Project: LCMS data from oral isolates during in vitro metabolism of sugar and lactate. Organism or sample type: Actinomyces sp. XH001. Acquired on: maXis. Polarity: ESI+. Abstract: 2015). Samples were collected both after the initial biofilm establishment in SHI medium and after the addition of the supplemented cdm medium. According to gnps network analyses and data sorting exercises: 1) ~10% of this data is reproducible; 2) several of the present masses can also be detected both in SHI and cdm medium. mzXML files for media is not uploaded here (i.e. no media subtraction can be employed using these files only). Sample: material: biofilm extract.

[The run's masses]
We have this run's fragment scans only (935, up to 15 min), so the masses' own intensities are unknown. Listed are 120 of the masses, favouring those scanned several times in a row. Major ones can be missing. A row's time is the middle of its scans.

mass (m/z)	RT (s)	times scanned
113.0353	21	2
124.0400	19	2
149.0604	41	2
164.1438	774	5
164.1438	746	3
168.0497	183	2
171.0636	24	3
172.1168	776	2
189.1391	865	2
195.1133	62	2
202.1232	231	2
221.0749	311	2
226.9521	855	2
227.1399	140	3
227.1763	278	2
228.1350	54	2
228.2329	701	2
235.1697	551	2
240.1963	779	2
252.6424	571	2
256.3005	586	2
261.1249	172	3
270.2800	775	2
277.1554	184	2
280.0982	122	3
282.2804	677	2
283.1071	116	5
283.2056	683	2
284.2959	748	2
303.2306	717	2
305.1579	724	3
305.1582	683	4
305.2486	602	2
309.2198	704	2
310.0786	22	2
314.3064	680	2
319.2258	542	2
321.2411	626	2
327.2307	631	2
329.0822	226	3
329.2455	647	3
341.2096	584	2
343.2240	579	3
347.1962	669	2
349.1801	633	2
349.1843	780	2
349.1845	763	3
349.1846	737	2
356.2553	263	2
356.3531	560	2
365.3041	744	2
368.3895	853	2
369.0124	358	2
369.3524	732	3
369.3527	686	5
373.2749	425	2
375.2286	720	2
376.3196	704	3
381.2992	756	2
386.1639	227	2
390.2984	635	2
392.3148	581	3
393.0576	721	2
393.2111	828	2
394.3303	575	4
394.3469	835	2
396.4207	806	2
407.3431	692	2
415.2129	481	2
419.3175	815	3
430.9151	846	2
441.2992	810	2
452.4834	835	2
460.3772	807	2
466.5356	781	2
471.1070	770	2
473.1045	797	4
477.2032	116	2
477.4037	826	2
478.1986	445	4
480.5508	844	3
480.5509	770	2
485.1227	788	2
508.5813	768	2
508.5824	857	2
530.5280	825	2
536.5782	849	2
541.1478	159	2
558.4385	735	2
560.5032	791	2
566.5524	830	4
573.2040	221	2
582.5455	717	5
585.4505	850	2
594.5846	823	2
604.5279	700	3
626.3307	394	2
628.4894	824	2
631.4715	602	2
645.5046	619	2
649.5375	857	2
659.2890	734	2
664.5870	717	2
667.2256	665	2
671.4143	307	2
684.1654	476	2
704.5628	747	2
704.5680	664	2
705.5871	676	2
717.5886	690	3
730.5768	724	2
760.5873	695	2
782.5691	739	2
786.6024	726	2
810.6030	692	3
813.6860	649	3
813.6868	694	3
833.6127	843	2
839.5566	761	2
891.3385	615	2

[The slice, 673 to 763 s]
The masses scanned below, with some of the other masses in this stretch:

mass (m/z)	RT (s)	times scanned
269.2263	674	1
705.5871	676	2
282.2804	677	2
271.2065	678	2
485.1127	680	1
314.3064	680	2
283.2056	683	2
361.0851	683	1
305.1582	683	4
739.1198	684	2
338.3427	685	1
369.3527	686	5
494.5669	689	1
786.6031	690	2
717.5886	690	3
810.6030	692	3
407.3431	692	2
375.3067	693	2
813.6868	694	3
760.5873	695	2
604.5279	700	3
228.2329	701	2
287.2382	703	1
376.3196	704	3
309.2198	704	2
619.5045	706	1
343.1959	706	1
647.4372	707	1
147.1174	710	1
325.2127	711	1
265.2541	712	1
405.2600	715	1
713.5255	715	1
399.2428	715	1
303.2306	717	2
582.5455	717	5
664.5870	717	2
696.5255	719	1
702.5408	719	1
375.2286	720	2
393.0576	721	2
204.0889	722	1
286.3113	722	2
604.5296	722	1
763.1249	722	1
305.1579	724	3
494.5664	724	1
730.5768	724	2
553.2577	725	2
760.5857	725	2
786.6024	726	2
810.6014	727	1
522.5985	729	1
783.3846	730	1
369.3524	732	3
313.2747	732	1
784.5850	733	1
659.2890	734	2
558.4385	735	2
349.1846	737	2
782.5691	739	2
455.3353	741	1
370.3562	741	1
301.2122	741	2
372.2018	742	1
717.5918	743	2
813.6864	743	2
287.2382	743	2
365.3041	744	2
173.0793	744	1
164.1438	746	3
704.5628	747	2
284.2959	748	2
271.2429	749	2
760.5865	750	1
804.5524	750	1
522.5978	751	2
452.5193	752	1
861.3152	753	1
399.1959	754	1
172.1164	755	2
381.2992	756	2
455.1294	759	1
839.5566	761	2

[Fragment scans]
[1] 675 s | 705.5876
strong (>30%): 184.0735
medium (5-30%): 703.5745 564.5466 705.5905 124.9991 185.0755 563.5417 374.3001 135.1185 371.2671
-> Ion C39H82N2O6P+, likely [M+H]+ of C39H81N2O6P; structure open.

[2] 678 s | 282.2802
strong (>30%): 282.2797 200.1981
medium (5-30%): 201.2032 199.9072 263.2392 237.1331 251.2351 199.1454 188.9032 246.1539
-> Best ion formula, uncertain: C18H36NO+. This scan alone may not settle the call.

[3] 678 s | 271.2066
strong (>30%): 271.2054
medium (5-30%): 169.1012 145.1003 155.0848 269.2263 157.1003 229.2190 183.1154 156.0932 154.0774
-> Best ion formula, uncertain: C19H27O+.

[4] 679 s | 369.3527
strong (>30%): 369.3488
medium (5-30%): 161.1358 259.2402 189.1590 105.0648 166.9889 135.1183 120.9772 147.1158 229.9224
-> Ion formula C27H45+; adduct and structure open. This scan alone may not settle the call.

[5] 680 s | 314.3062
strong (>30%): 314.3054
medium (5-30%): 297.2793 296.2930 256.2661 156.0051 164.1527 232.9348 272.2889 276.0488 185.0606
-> Ion formula C19H40NO2+; adduct and structure open.

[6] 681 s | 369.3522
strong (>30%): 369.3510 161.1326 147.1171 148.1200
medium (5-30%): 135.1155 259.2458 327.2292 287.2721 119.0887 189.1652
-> Ion formula C27H45+; adduct and structure open.

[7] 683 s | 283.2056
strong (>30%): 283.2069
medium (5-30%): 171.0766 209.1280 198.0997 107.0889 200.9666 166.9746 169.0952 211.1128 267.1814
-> Best ion formula, uncertain: C20H27O+. This scan alone may not settle the call. Some main peaks are unassigned, so the spectrum may be mixed.

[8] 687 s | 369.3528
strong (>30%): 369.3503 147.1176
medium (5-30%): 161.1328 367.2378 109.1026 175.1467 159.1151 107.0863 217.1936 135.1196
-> Ion formula C27H45+; adduct and structure open. Class: Steroids and steroid derivatives.
Candidates, with the chance of each: CC(C)CCCC(C)C1CC2C3CC=C4CC(O)CCC4(C)C3CCC2(C)C1 as [M+H-H2O]+ 6% | 5-beta-cholestan-3-beta,6-beta-diol, CC(C)CCCC(C)C1CCC2C3CC(O)C4CC(O)CCC4(C)C3CCC12C as [M+H-2H2O]+ 5% | CCCCCCC(C)C1CCC2C3CC=C4CC(O)CCC4(C)C3CCC12C as [M+H-H2O]+ 5% | 5beta-cholestane-3alpha,7alpha-diol, CC(C)CCCC(C)C1CCC2C3C(O)CC4CC(O)CCC4(C)C3CCC12C as [M+H-2H2O]+ 4% | CC(CCC(C)(C)C)C1CCC2C3CC=C4CC(O)CCC4(C)C3CCC12C as [M+H-H2O]+ 3% | something else 77%
Assigned peaks: 369.3503 C27H45+ precursor | 217.1936 C16H25+ | 175.1467 C13H19+ | 161.1328 C12H17+ | 159.1151 C12H15+ | 147.1176 C11H15+ | 109.1026 C8H13+ | 107.0863 C8H11+

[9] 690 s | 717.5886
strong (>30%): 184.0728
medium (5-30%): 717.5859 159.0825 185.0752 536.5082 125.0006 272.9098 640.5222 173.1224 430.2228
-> Ion C40H82N2O6P+, likely [M+H]+ of C40H81N2O6P; structure open. Class: Sphingolipids.
Assigned peaks: 717.5859 C40H82N2O6P+ precursor | 184.0728 C5H15NO4P+ | 125.0006 C2H6O4P+

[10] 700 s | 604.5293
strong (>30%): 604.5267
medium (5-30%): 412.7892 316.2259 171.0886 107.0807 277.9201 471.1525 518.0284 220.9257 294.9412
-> Best ion formula, uncertain: C36H71NNaO4+. This ion alone may not settle the call.

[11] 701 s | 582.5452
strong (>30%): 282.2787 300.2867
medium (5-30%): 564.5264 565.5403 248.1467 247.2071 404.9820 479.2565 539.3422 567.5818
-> A weak lead: Cer 36:1;O3, C36H71NO4, [M+H]+.
Assigned peaks: 300.2867 C18H38NO2+ | 282.2787 C18H36NO+ | 247.2071 C17H27O+

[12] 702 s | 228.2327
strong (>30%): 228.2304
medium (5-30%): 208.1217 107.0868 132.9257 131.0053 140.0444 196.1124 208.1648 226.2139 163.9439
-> Best ion formula, uncertain: C14H30NO+. This scan alone may not settle the call.

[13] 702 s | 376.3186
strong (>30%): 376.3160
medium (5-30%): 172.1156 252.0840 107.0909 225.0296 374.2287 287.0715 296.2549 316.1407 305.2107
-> Best ion formula, uncertain: C24H42NO2+. This scan alone may not settle the call.

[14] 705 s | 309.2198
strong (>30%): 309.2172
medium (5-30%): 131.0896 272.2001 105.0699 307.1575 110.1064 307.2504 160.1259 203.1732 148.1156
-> Ion formula C20H30NaO+; adduct and structure open. This ion alone may not settle the call.

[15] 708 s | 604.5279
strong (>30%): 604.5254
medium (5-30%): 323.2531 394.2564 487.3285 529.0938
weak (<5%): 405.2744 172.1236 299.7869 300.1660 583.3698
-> Ion formula C36H71NNaO4+; adduct and structure open. This ion alone may not settle the call.

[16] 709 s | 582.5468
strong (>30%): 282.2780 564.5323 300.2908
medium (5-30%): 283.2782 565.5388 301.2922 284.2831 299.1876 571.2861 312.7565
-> Likely the lipid Cer 36:1;O3 (C36H71NO4, [M+H]+).
Assigned peaks: 564.5323 C36H70NO3+ loss of H2O | 300.2908 C18H38NO2+ | 282.2780 C18H36NO+

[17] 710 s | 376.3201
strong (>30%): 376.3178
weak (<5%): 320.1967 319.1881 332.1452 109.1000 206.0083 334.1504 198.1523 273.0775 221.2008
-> Best ion formula, uncertain: C24H42NO2+. This scan alone may not settle the call.

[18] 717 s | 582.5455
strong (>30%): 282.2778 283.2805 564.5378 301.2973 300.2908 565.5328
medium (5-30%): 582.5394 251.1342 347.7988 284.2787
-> Likely the lipid Cer 36:1;O3 (C36H71NO4, [M+H]+).

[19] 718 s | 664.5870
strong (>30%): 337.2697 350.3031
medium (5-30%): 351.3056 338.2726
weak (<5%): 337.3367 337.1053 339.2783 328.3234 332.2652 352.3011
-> Best ion formula, uncertain: C39H79NNaO5+.
Assigned peaks: 328.3234 C20H42NO2+

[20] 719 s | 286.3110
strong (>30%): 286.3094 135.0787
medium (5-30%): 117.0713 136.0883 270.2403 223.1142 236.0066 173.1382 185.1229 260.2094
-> Best ion formula, uncertain: C18H40NO+. This scan alone may not settle the call.

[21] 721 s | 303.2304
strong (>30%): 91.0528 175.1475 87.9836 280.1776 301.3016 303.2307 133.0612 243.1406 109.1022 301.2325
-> Best ion formula, uncertain: C20H31O2+. This scan alone may not settle the call. Some main peaks are unassigned, so the spectrum may be mixed.

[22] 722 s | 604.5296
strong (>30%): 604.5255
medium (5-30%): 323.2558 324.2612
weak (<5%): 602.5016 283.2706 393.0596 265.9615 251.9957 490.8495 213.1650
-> Best ion formula, uncertain: C36H71NNaO4+. This ion alone may not settle the call.

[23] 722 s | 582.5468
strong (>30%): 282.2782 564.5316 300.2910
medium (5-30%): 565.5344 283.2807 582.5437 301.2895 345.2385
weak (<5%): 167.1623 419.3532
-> A weak lead: Cer 36:1;O3, C36H71NO4, [M+H]+. This scan alone may not settle the call.
Assigned peaks: 582.5437 C36H72NO4+ precursor | 564.5316 C36H70NO3+ loss of H2O | 301.2895 C22H37+ | 300.2910 C18H38NO2+ | 282.2782 C18H36NO+

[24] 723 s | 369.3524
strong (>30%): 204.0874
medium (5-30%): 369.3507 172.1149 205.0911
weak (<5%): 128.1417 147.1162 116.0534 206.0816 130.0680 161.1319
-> Best ion formula, uncertain: C27H45+. This scan alone may not settle the call. Some main peaks are unassigned, so the spectrum may be mixed.

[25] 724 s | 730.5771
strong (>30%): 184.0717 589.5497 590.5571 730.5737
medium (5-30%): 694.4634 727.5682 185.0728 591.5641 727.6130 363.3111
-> Best ion formula, uncertain: C41H81NO7P+.

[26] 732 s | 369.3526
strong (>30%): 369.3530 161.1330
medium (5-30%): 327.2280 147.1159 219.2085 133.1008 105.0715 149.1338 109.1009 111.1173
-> Best ion formula, uncertain: C27H45+.

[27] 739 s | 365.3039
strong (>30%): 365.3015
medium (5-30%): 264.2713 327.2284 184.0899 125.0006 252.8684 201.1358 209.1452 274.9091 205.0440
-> Best ion formula, uncertain: C21H42NaO3+. This ion alone may not settle the call.

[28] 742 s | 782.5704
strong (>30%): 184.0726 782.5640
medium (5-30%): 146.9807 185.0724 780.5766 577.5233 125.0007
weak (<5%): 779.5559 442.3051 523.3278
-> Best ion formula, uncertain: C44H81NO8P+.
Assigned peaks: 782.5640 C44H81NO8P+ precursor | 577.5233 C37H69O4+ | 442.3051 C24H45NO4P+ | 184.0726 C5H15NO4P+ | 125.0007 C2H6O4P+

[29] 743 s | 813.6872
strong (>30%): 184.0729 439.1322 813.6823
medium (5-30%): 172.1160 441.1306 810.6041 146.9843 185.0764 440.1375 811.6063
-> Likely the lipid SM 42:2;O2 (C47H93N2O6P, [M+H]+).
Assigned peaks: 813.6823 C47H94N2O6P+ precursor | 184.0729 C5H15NO4P+ | 146.9843 C4H4O4P+

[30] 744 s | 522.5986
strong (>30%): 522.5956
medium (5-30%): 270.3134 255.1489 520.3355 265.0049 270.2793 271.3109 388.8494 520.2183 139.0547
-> Best ion formula, uncertain: C36H76N+.

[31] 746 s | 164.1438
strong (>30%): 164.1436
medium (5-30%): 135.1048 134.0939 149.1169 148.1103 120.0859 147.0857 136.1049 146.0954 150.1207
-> Ion formula C11H18N+; adduct and structure open. This scan alone may not settle the call.

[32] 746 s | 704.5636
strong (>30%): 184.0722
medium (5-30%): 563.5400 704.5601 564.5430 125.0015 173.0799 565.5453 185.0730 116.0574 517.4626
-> Best ion formula, uncertain: C39H79NO7P+. Class: Glycerophospholipids.
Assigned peaks: 563.5400 C37H71O3+ | 184.0722 C5H15NO4P+ | 173.0799 C8H13O4+

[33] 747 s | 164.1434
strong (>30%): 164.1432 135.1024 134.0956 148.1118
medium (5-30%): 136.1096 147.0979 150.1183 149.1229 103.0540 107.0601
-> Ion C11H18N+, likely [M+H]+ of C11H17N; structure open. This scan alone may not settle the call.
Assigned peaks: 164.1432 C11H18N+ precursor | 148.1118 C10H14N+ loss of CH4 | 134.0956 C9H12N+ loss of C2H6

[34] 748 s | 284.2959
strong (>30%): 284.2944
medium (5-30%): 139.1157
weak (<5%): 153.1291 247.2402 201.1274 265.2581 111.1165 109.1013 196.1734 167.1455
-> Best ion formula, uncertain: C18H38NO+.

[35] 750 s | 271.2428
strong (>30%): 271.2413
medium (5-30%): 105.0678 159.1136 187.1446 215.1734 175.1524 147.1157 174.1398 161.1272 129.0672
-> Best ion formula, uncertain: C20H31+.

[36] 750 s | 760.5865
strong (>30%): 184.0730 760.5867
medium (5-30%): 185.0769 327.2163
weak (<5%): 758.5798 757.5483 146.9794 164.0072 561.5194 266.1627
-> Likely the lipid PC 34:1 (C42H82NO8P, [M+H]+).
Assigned peaks: 760.5867 C42H83NO8P+ precursor | 327.2163 C18H31O5+ | 184.0730 C5H15NO4P+

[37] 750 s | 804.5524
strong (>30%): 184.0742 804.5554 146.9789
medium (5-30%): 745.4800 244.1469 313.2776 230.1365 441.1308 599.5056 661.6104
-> Appears at about the same time as scan 36, and the two masses fit one molecule, C42H82NO8P, as [M+H]+ there and [M+2Na-H]+ here. Without that clue: Best ion formula, uncertain: C46H79NO8P+.

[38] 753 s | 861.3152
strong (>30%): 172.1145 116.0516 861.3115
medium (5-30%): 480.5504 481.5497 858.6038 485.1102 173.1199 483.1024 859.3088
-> Unassigned.

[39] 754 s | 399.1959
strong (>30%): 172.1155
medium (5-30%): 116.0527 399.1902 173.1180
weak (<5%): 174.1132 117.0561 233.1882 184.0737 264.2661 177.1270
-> Tentative formulas, best first: C19H31N2O5S+, score 0.19.

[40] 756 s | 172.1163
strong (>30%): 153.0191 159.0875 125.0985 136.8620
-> Best ion formula, uncertain: C9H18NS+. Some main peaks are unassigned, so the spectrum may be mixed.

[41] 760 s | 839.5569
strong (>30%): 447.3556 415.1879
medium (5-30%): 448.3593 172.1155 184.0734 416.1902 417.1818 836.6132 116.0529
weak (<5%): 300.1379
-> Best ion formula, uncertain: C48H81NaO8P+. This ion alone may not settle the call.

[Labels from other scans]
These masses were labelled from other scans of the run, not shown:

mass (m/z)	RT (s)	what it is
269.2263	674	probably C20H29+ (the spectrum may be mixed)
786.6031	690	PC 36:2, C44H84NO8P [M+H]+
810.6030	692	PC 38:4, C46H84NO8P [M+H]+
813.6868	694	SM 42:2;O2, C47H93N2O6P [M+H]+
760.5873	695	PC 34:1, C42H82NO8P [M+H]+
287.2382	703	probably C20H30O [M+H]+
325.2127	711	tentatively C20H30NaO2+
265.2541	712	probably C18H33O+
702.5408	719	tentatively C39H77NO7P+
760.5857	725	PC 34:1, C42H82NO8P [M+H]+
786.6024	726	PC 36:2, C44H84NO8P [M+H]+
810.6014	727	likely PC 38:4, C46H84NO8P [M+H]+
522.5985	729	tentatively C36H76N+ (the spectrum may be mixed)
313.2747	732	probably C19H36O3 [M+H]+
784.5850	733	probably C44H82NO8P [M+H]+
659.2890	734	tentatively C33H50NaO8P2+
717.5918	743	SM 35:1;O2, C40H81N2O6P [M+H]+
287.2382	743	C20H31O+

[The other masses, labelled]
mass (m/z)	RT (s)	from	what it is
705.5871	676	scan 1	probably C39H81N2O6P [M+H]+
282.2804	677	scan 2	tentatively C18H36NO+
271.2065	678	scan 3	tentatively C19H27O+
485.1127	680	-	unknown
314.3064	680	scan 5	probably C19H40NO2+
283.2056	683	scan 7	tentatively C20H27O+ (the spectrum may be mixed)
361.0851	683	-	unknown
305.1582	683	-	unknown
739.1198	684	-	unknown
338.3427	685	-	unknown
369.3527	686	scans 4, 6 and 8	probably C27H45+
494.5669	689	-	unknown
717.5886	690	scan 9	probably C40H81N2O6P [M+H]+
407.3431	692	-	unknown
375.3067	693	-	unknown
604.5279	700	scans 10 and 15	tentatively C36H71NNaO4+
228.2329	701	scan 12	tentatively C14H30NO+
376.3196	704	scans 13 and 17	tentatively C24H42NO2+
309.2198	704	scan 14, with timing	probably [M+Na]+ of the molecule that gives 287.2382 (C20H30O)
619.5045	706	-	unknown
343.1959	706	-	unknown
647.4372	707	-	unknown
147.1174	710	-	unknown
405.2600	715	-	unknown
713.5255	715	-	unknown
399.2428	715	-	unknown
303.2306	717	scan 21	tentatively C20H31O2+ (the spectrum may be mixed)
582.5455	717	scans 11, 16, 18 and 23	likely Cer 36:1;O3, C36H71NO4 [M+H]+
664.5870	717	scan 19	tentatively C39H79NNaO5+
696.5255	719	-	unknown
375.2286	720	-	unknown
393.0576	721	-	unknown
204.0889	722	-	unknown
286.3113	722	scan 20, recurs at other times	tentatively C18H40NO+ (perhaps background, or a peak's tail)
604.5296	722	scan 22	tentatively C36H71NNaO4+
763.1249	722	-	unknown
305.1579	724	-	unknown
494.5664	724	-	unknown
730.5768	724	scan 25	tentatively C41H81NO7P+
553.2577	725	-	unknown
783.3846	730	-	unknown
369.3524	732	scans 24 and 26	tentatively C27H45+ (the spectrum may be mixed)
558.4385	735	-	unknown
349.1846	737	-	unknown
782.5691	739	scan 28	tentatively C44H81NO8P+
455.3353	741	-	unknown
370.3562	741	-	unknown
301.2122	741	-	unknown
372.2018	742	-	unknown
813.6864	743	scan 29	likely SM 42:2;O2, C47H93N2O6P [M+H]+
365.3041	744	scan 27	tentatively C21H42NaO3+
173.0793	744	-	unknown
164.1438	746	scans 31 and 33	probably C11H17N [M+H]+
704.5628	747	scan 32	tentatively C39H79NO7P+
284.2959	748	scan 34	tentatively C18H38NO+
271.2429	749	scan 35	tentatively C20H31+
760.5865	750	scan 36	likely PC 34:1, C42H82NO8P [M+H]+
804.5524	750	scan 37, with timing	tentatively C46H79NO8P+, though it may just be [M+2Na-H]+ of the molecule that gives 760.5865 (likely PC 34:1)
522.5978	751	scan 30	tentatively C36H76N+
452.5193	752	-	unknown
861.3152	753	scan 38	unknown
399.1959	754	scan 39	unknown
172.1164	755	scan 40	tentatively C9H18NS+ (the spectrum may be mixed)
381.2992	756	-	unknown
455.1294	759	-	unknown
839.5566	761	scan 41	tentatively C48H81NaO8P+

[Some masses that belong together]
- At 703 s, 2 masses probably come from one molecule, C20H30O: 287.2382 [M+H]+ and 309.2198 [M+Na]+.